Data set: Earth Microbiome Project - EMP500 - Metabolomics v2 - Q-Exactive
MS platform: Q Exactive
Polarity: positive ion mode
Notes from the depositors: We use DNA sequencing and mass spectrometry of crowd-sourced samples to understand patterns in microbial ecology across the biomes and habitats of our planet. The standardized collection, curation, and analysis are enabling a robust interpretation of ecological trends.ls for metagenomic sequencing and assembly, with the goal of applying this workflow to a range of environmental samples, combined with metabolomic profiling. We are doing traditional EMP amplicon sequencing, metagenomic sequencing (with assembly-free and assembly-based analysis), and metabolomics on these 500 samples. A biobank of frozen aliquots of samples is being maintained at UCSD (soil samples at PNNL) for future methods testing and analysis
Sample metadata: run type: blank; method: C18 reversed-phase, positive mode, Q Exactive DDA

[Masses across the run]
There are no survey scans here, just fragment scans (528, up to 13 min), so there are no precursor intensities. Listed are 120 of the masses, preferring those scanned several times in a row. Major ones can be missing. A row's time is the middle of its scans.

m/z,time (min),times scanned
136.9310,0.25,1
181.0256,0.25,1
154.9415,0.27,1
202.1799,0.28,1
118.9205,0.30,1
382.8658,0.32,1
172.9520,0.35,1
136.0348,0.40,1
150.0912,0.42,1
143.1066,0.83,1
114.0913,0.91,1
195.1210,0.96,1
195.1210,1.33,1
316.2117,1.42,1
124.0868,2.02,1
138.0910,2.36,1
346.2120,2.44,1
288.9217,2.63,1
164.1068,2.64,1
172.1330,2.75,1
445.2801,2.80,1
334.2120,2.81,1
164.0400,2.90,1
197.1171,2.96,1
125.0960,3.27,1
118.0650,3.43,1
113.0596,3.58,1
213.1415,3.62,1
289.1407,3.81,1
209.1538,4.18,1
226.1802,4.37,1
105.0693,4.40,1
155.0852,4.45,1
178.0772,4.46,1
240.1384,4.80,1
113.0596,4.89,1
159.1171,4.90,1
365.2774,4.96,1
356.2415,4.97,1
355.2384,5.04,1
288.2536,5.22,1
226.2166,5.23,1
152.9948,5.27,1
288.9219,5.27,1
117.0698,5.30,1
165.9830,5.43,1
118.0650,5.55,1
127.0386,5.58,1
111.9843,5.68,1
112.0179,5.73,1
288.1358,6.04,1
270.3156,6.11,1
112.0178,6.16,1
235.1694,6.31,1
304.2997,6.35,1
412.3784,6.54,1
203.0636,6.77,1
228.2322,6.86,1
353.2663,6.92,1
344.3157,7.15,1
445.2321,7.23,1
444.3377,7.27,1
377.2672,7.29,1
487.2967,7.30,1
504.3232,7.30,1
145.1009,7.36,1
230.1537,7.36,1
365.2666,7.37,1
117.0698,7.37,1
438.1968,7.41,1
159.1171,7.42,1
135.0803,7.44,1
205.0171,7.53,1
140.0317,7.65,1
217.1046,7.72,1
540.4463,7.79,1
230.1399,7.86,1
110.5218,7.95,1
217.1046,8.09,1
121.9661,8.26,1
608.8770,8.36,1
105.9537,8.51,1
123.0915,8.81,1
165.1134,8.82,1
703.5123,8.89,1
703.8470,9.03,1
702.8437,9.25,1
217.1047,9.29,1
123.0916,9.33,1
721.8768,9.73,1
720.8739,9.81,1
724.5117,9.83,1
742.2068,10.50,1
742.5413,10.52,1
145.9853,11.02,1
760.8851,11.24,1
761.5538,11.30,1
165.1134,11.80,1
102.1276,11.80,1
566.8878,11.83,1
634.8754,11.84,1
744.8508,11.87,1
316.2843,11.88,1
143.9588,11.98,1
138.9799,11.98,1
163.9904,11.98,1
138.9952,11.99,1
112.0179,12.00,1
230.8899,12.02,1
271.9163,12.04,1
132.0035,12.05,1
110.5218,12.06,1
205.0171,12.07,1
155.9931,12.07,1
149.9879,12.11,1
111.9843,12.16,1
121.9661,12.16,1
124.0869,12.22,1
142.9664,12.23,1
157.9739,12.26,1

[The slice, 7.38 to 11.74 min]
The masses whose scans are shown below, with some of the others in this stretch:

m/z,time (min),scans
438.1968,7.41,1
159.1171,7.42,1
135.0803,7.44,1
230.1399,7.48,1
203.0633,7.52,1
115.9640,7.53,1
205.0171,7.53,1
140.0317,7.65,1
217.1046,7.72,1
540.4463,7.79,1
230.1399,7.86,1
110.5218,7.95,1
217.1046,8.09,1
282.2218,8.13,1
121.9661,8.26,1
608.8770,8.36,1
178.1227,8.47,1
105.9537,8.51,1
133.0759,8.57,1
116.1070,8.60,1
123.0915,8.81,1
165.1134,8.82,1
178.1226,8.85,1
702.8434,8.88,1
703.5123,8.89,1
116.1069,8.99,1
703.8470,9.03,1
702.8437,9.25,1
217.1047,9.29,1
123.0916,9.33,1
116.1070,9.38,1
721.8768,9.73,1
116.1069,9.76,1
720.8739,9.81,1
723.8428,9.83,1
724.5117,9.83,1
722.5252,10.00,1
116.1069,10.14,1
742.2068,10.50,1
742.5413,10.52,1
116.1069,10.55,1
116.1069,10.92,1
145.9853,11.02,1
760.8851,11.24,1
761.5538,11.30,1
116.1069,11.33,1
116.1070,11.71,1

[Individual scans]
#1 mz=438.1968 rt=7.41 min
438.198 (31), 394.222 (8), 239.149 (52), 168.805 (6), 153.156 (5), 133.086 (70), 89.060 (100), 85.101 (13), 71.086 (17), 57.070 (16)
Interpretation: Tentative composition C24H30NaO6+. What was isolated is the M+1 isotope of that ion. Confidence 0.52.

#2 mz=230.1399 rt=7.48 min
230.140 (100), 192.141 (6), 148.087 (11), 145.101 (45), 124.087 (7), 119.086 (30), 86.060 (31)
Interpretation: By mass alone: 148.087 C8H10N3+, 124.087 C6H10N3+, 86.060 C4H8NO+.

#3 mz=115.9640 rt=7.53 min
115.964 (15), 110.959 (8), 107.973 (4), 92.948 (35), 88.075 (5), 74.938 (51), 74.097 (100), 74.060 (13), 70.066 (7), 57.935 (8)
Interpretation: Likely inorganic or metal-containing ion. Confidence 0.80.

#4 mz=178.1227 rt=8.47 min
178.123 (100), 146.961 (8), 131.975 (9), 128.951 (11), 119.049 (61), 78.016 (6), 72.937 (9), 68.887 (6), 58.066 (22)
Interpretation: Likely formula C11H15NO ([M+H]+, ion C11H16NO+). Confidence 0.94.
Assigned peaks: 58.066 C3H8N+ (loss of C8H8O) | 119.049 C8H7O+ (loss of C3H9N) | 178.123 precursor

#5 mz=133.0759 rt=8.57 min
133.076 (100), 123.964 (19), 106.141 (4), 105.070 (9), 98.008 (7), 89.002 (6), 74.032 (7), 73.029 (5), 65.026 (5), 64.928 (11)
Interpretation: By mass alone: 105.070 C8H9+.

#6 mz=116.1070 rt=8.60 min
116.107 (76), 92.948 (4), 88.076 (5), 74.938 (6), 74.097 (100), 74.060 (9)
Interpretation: The ion is C6H14NO+. Confidence 1.00.
Assigned peaks: 74.060 C3H8NO+ (loss of C3H6) | 74.097 C4H12N+ (loss of C2H2O) | 88.076 C4H10NO+ (loss of C2H4) | 116.107 precursor

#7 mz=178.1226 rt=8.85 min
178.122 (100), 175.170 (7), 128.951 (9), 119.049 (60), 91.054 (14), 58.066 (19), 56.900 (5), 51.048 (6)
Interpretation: The ion is C11H16NO+. Confidence 1.00.
Assigned peaks: 58.066 C3H8N+ (loss of C8H8O) | 91.054 C7H7+ (loss of C4H9NO) | 119.049 C8H7O+ (loss of C3H9N) | 178.122 precursor
Possible structures for C11H16NO [M]+ (probability): (3-formylphenyl)methyl-trimethylazanium, C[N+](C)(C)Cc1cccc(C=O)c1, p=34% | (2-formylphenyl)methyl-trimethylazanium, C[N+](C)(C)Cc1ccccc1C=O, p=27% | trimethyl(phenacyl)azanium, C[N+](C)(C)CC(=O)c1ccccc1, p=16% | (4-formylphenyl)methyl-trimethylazanium, C[N+](C)(C)Cc1ccc(C=O)cc1, p=4% | something else, p=19%

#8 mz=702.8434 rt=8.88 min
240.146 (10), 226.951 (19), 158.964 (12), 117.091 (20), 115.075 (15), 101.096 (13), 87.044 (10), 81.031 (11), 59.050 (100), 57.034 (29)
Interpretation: Ranked ion formulas (unconfirmed): C14H15BrCl2KN2O19+, score 0.66. Top candidate: [M+K]+ of C14H15BrCl2N2O19. Assuming C14H15BrCl2KN2O19+: fragments: 117.091 C6H13O2+, 115.075 C6H11O2+, 101.096 C6H13O+, 87.044 C4H7O2+, 59.050 C3H7O+, 57.034 C3H5O+.

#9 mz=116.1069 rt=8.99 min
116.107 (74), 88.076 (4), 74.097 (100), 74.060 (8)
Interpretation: The ion is C6H14NO+. Confidence 1.00.
Assigned peaks: 74.060 C3H8NO+ (loss of C3H6) | 74.097 C4H12N+ (loss of C2H2O) | 116.107 precursor

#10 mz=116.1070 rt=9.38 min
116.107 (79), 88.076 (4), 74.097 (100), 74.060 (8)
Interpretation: The ion is C6H14NO+. Confidence 1.00. Likely class: Carboxylic acids and derivatives.
Assigned peaks: 74.060 C3H8NO+ (loss of C3H6) | 74.097 C4H12N+ (loss of C2H2O) | 116.107 precursor

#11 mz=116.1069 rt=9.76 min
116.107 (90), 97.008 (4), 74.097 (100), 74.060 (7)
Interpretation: The ion is C6H14NO+. Confidence 1.00. Likely class: Carboxylic acids and derivatives.
Assigned peaks: 74.060 C3H8NO+ (loss of C3H6) | 74.097 C4H12N+ (loss of C2H2O) | 116.107 precursor

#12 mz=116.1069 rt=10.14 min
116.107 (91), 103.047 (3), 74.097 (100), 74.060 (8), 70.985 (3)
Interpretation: The ion is C6H14NO+. Confidence 1.00. Likely class: Carboxylic acids and derivatives.
Assigned peaks: 74.060 C3H8NO+ (loss of C3H6) | 74.097 C4H12N+ (loss of C2H2O) | 116.107 precursor

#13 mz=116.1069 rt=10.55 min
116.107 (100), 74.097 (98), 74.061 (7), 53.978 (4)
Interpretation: The ion is C6H14NO+. Confidence 0.99. Likely class: Carboxylic acids and derivatives.
Assigned peaks: 74.061 C3H8NO+ (loss of C3H6) | 74.097 C4H12N+ (loss of C2H2O) | 116.107 precursor

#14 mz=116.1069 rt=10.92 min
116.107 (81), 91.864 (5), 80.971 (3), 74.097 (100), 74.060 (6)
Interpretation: The ion is C6H14NO+. Confidence 1.00.
Assigned peaks: 74.060 C3H8NO+ (loss of C3H6) | 74.097 C4H12N+ (loss of C2H2O) | 116.107 precursor

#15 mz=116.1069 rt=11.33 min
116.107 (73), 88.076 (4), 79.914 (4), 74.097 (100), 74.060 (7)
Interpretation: The ion is C6H14NO+. Confidence 1.00. Likely class: Carboxylic acids and derivatives.
Assigned peaks: 74.060 C3H8NO+ (loss of C3H6) | 74.097 C4H12N+ (loss of C2H2O) | 116.107 precursor

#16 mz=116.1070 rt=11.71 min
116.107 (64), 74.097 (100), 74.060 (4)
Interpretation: The ion is C6H14NO+. Confidence 1.00. Likely class: Carboxylic acids and derivatives.
Assigned peaks: 74.097 C4H12N+ (loss of C2H2O) | 116.107 precursor

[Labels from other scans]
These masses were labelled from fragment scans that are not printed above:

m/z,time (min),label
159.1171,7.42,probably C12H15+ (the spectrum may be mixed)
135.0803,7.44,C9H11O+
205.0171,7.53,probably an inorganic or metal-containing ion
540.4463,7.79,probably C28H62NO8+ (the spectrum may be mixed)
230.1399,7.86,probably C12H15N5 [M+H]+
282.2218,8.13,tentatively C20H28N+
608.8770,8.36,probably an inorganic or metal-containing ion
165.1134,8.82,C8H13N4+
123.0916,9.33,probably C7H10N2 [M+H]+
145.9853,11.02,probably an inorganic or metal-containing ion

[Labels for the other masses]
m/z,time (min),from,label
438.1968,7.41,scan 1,perhaps an isotope peak of C24H30NaO6+
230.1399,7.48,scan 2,unknown
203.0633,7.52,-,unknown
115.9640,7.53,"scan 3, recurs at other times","probably an inorganic or metal-containing ion (perhaps background, or a peak's tail)"
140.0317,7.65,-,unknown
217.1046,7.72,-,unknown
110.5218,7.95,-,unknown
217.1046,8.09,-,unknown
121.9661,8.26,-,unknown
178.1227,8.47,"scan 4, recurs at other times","probably C11H15NO [M+H]+ (perhaps background, or a peak's tail)"
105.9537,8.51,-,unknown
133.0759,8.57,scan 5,unknown
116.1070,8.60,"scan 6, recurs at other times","C6H14NO+ (perhaps background, or a peak's tail)"
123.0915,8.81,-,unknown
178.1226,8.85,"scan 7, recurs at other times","C11H16NO+ (perhaps background, or a peak's tail)"
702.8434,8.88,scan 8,unknown
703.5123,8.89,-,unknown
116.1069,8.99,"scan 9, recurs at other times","C6H14NO+ (perhaps background, or a peak's tail)"
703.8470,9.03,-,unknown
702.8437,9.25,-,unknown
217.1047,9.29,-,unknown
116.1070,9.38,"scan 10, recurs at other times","C6H14NO+ (perhaps background, or a peak's tail)"
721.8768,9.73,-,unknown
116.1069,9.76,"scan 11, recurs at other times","C6H14NO+ (perhaps background, or a peak's tail)"
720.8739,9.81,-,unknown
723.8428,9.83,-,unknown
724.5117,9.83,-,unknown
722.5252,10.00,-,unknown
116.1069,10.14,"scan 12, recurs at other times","C6H14NO+ (perhaps background, or a peak's tail)"
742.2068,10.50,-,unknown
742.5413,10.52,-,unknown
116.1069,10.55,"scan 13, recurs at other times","C6H14NO+ (perhaps background, or a peak's tail)"
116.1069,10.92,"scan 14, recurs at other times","C6H14NO+ (perhaps background, or a peak's tail)"
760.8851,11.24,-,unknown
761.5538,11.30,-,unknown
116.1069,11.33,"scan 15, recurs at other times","C6H14NO+ (perhaps background, or a peak's tail)"
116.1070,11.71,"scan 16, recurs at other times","C6H14NO+ (perhaps background, or a peak's tail)"